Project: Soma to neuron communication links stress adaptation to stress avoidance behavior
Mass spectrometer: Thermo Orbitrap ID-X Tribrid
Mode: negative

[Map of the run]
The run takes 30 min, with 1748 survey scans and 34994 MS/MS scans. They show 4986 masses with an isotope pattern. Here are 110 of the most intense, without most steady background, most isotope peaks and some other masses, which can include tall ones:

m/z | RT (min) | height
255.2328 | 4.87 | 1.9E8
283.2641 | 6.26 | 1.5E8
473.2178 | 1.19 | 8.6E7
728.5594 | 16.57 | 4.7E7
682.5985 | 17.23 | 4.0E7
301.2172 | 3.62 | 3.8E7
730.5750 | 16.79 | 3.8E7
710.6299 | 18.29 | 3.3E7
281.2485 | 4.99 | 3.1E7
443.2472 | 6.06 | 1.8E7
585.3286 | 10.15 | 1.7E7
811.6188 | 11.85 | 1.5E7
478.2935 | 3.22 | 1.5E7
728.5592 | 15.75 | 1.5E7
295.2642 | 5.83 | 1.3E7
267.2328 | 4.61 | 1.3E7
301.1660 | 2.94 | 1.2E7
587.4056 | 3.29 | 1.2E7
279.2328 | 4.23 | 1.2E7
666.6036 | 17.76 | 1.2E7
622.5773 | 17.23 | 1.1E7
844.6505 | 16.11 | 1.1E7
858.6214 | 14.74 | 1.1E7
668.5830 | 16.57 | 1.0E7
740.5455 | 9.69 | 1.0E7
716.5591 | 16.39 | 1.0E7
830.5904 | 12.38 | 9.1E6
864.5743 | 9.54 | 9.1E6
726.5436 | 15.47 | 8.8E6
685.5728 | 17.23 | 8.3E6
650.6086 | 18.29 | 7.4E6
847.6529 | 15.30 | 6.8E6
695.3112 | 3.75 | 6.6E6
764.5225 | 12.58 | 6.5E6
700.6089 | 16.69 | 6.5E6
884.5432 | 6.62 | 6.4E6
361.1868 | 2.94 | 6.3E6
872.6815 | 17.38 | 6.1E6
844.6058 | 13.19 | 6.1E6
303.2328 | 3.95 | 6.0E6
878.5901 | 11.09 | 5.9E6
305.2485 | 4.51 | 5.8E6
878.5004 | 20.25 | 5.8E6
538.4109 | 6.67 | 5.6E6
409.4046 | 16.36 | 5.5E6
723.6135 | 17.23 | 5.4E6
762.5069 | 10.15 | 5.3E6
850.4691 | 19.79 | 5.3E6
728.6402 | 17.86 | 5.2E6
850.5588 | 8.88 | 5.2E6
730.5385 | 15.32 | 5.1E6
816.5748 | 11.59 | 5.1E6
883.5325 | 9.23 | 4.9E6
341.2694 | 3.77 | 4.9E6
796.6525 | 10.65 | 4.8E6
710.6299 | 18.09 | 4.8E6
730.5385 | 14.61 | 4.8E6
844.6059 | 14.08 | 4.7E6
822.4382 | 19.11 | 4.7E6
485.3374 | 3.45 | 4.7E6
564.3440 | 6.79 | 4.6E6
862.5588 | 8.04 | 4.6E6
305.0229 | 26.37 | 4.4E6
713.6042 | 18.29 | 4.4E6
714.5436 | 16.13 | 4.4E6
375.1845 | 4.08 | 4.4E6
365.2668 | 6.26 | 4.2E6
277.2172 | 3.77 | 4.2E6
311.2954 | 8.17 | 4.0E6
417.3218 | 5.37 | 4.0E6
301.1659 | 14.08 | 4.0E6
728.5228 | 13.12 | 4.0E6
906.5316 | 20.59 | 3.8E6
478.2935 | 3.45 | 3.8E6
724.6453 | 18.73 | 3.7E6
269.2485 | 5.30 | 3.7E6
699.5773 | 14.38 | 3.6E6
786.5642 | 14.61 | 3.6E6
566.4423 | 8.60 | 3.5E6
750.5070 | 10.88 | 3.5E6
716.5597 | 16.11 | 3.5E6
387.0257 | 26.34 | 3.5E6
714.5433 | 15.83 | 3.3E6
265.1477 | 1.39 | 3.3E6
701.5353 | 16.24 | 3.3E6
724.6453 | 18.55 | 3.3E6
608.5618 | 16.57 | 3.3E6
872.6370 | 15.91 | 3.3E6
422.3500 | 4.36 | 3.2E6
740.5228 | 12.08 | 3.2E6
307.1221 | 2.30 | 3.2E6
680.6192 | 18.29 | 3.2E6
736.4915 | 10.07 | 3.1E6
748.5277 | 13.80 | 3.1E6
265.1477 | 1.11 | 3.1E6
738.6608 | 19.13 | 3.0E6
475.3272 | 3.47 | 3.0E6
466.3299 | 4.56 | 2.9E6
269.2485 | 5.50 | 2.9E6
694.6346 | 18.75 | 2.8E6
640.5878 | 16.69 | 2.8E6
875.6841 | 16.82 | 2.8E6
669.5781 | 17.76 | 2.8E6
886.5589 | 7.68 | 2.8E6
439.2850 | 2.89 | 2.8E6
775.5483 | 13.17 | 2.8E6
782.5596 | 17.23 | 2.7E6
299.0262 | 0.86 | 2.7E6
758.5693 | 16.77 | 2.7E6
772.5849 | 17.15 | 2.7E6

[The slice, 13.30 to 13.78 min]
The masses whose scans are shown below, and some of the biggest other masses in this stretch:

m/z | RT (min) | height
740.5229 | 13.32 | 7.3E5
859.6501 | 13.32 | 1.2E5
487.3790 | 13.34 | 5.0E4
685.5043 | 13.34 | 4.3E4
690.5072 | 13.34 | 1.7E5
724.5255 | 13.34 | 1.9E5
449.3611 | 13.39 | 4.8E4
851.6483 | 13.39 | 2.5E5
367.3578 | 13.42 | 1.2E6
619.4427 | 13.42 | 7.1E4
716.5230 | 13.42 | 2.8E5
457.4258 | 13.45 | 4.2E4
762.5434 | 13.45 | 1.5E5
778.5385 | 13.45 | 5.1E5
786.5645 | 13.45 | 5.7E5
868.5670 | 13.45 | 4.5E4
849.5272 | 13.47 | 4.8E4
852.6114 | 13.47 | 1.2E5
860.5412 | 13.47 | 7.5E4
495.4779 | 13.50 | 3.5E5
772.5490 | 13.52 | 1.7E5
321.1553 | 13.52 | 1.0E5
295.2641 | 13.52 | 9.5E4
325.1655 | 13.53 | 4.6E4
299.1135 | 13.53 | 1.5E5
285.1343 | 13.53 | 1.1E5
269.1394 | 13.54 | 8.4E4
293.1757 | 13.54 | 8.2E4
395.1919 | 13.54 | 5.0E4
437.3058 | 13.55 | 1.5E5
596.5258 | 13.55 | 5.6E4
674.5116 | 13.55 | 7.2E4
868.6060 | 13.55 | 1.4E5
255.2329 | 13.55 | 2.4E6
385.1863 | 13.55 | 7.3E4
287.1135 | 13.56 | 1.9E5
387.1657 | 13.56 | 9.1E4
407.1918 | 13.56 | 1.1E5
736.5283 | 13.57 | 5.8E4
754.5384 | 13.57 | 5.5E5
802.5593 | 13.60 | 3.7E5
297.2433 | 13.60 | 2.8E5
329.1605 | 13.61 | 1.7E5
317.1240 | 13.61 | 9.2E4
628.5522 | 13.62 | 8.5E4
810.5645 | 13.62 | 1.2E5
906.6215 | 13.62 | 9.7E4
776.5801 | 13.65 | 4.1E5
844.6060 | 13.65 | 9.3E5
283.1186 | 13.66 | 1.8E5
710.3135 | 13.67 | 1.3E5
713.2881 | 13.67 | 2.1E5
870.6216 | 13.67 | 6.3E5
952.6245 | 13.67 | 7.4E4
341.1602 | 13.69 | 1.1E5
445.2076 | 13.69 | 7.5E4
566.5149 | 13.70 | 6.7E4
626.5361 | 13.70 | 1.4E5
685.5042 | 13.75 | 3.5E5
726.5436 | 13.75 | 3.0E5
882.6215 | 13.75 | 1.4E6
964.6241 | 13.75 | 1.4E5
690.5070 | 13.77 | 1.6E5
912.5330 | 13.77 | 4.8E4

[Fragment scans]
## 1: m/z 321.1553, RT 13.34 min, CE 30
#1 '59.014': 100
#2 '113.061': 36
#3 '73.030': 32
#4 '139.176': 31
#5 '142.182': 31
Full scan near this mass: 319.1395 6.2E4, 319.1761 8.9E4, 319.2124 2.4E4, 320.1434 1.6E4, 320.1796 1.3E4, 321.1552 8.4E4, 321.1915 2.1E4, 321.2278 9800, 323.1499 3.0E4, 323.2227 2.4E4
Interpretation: Composition C14H25O8-; not identified further.
Peak assignments: 59.014 C2H3O2-; 73.030 C3H5O2-; 113.061 C6H9O2-

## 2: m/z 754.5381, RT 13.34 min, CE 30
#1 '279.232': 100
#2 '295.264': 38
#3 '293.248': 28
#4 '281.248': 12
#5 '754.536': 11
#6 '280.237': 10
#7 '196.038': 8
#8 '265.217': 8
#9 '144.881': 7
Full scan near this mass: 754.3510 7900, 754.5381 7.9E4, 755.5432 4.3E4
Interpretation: Fragments are those of a phosphatidylethanolamine. Mass fits PE 18:2_19:1, C42H78NO8P, as [M-H]-.
Peak assignments: 196.038 C5H11NO5P-; 265.217 C17H29O2-; 279.232 C18H31O2-; 281.248 C18H33O2-; 293.248 C19H33O2-; 295.264 C19H35O2-; 754.536 C42H77NO8P- (precursor)

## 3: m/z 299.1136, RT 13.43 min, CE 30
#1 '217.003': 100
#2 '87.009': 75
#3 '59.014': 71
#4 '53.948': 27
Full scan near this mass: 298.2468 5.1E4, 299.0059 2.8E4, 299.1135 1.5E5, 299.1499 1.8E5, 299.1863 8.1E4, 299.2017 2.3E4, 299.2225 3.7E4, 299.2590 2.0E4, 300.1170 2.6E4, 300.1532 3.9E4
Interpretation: Composition C14H19O7-; not identified further. This scan alone may not settle the call. The spectrum may be mixed.
Peak assignments: 59.014 C2H3O2-; 87.009 C3H3O3-

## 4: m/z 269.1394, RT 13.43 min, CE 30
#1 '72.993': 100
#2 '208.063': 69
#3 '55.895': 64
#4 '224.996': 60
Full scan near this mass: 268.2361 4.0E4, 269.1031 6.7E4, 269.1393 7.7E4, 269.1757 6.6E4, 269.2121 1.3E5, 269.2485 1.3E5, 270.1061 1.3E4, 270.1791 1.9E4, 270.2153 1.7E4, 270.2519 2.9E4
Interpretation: Ion formula probably C14H21O5-. This scan alone may not settle the call. The spectrum may be mixed.

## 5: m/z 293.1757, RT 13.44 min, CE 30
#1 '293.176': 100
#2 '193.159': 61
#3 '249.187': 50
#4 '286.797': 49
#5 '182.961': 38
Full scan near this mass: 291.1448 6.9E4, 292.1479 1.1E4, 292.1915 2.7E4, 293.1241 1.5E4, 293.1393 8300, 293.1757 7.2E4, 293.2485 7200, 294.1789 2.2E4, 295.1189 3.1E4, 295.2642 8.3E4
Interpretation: C17H25O4-; most likely C17H26O4 as [M-H]-. No structure assigned.
Peak assignments: 193.159 C13H21O-; 249.187 C16H25O2-; 293.176 C17H25O4- (precursor)

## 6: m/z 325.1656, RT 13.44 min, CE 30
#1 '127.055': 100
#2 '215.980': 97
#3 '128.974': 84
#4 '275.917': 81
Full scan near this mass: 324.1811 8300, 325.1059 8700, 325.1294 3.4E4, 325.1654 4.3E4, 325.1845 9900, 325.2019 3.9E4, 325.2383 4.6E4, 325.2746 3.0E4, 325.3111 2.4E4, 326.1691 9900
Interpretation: Ion formula probably C17H25O6-. This ion alone may not settle the call. The spectrum may be mixed.

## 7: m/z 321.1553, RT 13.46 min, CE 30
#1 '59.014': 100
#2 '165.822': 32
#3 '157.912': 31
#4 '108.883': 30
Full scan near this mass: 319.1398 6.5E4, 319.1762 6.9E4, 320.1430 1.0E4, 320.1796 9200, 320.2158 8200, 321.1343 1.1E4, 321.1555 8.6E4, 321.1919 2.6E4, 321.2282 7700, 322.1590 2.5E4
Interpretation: Ion formula probably C14H25O8-.
Peak assignments: 59.014 C2H3O2-

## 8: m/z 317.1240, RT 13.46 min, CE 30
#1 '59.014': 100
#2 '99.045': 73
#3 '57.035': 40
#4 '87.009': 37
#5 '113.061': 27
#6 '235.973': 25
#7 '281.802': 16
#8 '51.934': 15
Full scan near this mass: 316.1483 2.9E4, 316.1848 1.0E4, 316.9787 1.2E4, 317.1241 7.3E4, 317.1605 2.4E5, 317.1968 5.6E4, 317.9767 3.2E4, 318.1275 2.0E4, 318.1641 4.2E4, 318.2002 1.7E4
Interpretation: Ion formula probably C14H21O8-. The spectrum may be mixed.
Peak assignments: 57.035 C3H5O-; 59.014 C2H3O2-; 87.009 C3H3O3-; 99.045 C5H7O2-; 113.061 C6H9O2-

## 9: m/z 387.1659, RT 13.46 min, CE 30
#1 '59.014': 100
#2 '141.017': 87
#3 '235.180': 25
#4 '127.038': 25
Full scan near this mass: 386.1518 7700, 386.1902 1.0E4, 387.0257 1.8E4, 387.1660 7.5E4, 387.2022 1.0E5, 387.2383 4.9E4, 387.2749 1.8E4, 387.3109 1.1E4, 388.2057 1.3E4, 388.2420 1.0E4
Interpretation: Ion formula probably C18H27O9-. This scan alone may not settle the call. The spectrum may be mixed.

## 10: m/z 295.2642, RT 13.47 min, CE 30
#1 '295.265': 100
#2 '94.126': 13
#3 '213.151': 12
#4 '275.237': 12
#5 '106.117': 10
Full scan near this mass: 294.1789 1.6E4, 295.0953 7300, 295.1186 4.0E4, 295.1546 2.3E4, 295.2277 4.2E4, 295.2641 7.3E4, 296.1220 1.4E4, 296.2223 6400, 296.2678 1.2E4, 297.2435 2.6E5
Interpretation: Composition C19H35O2-; not identified further. This scan alone may not settle the call. The spectrum may be mixed.

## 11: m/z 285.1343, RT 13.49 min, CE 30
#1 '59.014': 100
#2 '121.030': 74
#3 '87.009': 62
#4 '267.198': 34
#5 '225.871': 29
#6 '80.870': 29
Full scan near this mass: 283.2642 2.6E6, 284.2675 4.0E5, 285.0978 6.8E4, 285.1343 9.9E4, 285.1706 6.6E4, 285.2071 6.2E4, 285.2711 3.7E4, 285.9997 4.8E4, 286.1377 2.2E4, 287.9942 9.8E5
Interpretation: Ion formula probably C14H21O6-. The spectrum may be mixed.
Peak assignments: 59.014 C2H3O2-; 87.009 C3H3O3-; 121.030 C7H5O2-

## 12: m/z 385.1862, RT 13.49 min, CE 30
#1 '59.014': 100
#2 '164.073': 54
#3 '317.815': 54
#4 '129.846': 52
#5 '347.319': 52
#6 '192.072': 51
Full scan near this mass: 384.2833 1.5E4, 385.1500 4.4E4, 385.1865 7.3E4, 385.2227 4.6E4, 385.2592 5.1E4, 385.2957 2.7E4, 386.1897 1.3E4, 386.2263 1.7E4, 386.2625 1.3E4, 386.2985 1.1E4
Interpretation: Composition C19H29O8-; not identified further. This scan alone may not settle the call. Much of the strong signal is not assigned to this ion. The spectrum may be mixed.

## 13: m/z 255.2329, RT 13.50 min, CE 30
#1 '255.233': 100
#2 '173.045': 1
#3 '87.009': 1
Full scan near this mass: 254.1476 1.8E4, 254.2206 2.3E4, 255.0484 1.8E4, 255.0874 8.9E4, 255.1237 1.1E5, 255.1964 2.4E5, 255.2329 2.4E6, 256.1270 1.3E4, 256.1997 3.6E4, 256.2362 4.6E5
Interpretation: Ion formula probably C16H31O2-. This scan alone may not settle the call.

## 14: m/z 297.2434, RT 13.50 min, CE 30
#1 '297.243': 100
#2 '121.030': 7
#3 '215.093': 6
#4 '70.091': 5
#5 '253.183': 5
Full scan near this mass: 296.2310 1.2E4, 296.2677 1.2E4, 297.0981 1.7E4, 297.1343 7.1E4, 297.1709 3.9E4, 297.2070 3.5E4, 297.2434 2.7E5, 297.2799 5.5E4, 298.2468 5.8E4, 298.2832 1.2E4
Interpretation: Ion formula probably C18H33O3-. This scan alone may not settle the call.

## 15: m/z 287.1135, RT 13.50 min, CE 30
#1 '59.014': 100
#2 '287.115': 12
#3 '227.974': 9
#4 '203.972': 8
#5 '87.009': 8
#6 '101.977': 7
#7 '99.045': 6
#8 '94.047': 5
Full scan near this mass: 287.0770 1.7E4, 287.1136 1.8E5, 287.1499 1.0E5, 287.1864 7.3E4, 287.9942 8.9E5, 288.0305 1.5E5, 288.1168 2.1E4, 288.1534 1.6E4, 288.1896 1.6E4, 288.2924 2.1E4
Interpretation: Ion formula probably C13H19O7-. The spectrum may be mixed.
Peak assignments: 59.014 C2H3O2-; 87.009 C3H3O3-; 99.045 C5H7O2-; 287.115 C13H19O7- (precursor)

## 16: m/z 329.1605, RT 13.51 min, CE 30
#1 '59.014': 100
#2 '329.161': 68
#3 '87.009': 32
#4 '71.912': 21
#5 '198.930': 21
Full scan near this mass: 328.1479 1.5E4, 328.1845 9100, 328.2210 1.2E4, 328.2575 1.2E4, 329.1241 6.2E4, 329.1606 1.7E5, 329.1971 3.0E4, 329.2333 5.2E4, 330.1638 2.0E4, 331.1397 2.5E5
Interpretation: Ion formula probably C16H25O7-.
Peak assignments: 59.014 C2H3O2-; 87.009 C3H3O3-; 329.161 C16H25O7- (precursor)

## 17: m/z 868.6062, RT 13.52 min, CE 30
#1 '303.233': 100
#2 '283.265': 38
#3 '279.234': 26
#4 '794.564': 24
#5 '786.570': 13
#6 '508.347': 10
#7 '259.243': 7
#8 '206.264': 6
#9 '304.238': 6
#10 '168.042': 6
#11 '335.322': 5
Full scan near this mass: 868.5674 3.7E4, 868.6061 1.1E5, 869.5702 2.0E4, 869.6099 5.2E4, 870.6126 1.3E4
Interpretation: C48H87NO10P-; most likely C46H84NO8P as [M+CH3COO]-. No structure assigned.
Peak assignments: 168.042 C4H11NO4P-; 259.243 C19H31-; 283.265 C18H35O2-; 303.233 C20H31O2-

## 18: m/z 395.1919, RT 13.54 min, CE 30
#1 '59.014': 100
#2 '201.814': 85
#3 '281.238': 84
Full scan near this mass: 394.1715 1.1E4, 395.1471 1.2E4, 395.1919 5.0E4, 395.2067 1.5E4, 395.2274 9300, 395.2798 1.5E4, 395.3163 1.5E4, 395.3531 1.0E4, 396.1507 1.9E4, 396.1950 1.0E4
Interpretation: Ion formula probably C17H31O10-. This ion alone may not settle the call. Much of the strong signal is not assigned to this ion. The spectrum may be mixed.

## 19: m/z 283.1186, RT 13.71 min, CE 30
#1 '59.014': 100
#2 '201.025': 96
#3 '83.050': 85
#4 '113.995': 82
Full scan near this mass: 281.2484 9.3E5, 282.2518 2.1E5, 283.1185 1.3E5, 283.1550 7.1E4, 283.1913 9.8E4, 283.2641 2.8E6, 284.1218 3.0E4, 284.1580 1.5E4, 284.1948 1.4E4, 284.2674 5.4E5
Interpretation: Ion formula probably C14H19O6-. The spectrum may be mixed.
Peak assignments: 59.014 C2H3O2-; 83.050 C5H7O-; 113.995 C4H2O4-•

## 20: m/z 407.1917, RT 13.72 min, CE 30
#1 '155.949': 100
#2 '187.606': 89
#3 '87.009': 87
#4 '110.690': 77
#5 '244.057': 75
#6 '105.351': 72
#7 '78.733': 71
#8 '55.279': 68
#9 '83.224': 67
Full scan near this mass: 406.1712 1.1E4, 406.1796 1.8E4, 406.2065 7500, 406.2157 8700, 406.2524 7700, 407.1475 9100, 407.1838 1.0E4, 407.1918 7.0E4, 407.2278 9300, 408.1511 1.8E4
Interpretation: Ion formula probably C18H31O10-. Much of the strong signal is not assigned to this ion.

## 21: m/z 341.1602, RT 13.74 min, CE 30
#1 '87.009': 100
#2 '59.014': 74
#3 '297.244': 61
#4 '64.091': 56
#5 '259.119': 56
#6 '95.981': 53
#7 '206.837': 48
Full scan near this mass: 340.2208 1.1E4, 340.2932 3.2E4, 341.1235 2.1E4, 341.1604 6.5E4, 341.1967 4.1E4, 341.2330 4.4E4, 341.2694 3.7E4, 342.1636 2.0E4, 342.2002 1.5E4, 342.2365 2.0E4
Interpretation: Ion formula probably C17H25O7-. The spectrum may be mixed.
Peak assignments: 59.014 C2H3O2-; 87.009 C3H3O3-; 259.119 C12H19O6-

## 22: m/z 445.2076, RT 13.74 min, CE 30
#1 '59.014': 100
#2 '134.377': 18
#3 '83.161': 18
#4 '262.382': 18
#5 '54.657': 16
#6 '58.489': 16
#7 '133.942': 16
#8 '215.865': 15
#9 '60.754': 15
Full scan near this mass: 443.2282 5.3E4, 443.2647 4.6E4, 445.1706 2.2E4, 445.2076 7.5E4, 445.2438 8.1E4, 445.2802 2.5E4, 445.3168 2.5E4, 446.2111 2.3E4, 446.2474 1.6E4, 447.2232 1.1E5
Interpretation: Ion formula probably C21H33O10-. This scan alone may not settle the call. Much of the strong signal is not assigned to this ion. The spectrum may be mixed.

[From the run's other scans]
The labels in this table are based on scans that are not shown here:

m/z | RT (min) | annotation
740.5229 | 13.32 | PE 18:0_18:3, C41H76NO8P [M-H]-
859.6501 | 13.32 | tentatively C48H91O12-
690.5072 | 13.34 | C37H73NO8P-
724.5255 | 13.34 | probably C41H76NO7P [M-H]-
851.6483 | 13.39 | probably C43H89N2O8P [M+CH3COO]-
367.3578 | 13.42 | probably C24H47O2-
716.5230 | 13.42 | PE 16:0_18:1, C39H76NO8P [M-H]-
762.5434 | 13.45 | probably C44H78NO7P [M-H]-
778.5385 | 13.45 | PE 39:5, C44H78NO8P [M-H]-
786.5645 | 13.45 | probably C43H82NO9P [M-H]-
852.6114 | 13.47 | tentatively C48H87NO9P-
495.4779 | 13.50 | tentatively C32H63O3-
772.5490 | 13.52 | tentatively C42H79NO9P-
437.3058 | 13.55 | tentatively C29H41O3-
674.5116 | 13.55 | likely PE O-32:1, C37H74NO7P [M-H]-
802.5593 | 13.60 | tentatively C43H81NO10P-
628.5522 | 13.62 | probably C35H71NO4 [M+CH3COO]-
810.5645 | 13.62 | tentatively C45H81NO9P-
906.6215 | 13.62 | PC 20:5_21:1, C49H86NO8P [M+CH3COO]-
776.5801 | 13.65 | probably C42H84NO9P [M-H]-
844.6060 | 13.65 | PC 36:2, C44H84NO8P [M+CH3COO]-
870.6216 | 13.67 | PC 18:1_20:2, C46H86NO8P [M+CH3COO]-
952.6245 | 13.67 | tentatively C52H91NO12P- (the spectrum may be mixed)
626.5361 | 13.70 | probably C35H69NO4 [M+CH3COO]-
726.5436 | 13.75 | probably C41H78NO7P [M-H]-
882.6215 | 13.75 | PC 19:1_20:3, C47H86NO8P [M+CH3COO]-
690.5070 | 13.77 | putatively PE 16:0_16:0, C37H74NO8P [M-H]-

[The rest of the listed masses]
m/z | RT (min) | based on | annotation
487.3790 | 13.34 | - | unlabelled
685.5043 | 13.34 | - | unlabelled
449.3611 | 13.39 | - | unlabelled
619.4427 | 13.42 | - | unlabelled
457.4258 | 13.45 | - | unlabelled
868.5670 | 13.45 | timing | probably [M-H+CH3COONa]- of the molecule that gives 786.5645 (C43H82NO9P)
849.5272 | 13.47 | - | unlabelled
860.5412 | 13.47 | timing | probably [M-H+CH3COONa]- of the molecule that gives 778.5385 (PE 39:5)
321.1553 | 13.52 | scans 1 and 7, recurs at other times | C14H25O8- (perhaps background, or a peak's tail)
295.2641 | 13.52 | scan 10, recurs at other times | probably C19H35O2- (the spectrum may be mixed) (perhaps background, or a peak's tail)
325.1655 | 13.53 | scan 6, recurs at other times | tentatively C17H25O6- (the spectrum may be mixed) (perhaps background, or a peak's tail)
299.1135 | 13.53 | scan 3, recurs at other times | probably C14H19O7- (the spectrum may be mixed) (perhaps background, or a peak's tail)
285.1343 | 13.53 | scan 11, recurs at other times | tentatively C14H21O6- (the spectrum may be mixed) (perhaps background, or a peak's tail)
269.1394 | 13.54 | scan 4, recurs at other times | tentatively C14H21O5- (the spectrum may be mixed) (perhaps background, or a peak's tail)
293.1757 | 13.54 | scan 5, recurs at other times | probably C17H26O4 [M-H]- (perhaps background, or a peak's tail)
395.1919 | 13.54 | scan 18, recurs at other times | tentatively C17H31O10- (the spectrum may be mixed) (perhaps background, or a peak's tail)
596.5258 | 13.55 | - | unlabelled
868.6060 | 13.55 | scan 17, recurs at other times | probably C46H84NO8P [M+CH3COO]- (perhaps background, or a peak's tail)
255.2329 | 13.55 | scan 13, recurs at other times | tentatively C16H31O2- (perhaps background, or a peak's tail)
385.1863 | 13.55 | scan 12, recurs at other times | probably C19H29O8- (the spectrum may be mixed) (perhaps background, or a peak's tail)
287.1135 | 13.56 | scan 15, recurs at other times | tentatively C13H19O7- (the spectrum may be mixed) (perhaps background, or a peak's tail)
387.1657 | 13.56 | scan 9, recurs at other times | tentatively C18H27O9- (the spectrum may be mixed) (perhaps background, or a peak's tail)
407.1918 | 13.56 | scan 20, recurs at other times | tentatively C18H31O10- (the spectrum may be mixed) (perhaps background, or a peak's tail)
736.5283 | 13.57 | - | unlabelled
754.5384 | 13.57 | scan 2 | PE 18:2_19:1, C42H78NO8P [M-H]-
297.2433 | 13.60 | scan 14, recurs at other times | tentatively C18H33O3- (perhaps background, or a peak's tail)
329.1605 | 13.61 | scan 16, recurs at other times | tentatively C16H25O7- (perhaps background, or a peak's tail)
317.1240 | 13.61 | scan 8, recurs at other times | tentatively C14H21O8- (the spectrum may be mixed) (perhaps background, or a peak's tail)
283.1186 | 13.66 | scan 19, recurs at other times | tentatively C14H19O6- (the spectrum may be mixed) (perhaps background, or a peak's tail)
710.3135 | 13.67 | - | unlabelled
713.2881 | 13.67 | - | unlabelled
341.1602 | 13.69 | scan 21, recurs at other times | tentatively C17H25O7- (the spectrum may be mixed) (perhaps background, or a peak's tail)
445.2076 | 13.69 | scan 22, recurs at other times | tentatively C21H33O10- (the spectrum may be mixed) (perhaps background, or a peak's tail)
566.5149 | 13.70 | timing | probably [M-H]- of the molecule that gives 626.5361 (C35H69NO4)
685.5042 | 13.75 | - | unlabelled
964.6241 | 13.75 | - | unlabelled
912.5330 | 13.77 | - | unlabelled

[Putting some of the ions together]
- At 13.45 min, 2 masses probably come from one molecule, PE 39:5 (C44H78NO8P): 778.5385 [M-H]- and 860.5412 [M-H+CH3COONa]-.
- At 13.45 min, 2 masses probably come from one molecule, C43H82NO9P: 786.5645 [M-H]- and 868.5670 [M-H+CH3COONa]-.
- At 13.70 min, 2 masses probably come from one molecule, C35H69NO4: 626.5361 [M+CH3COO]- and 566.5149 [M-H]-.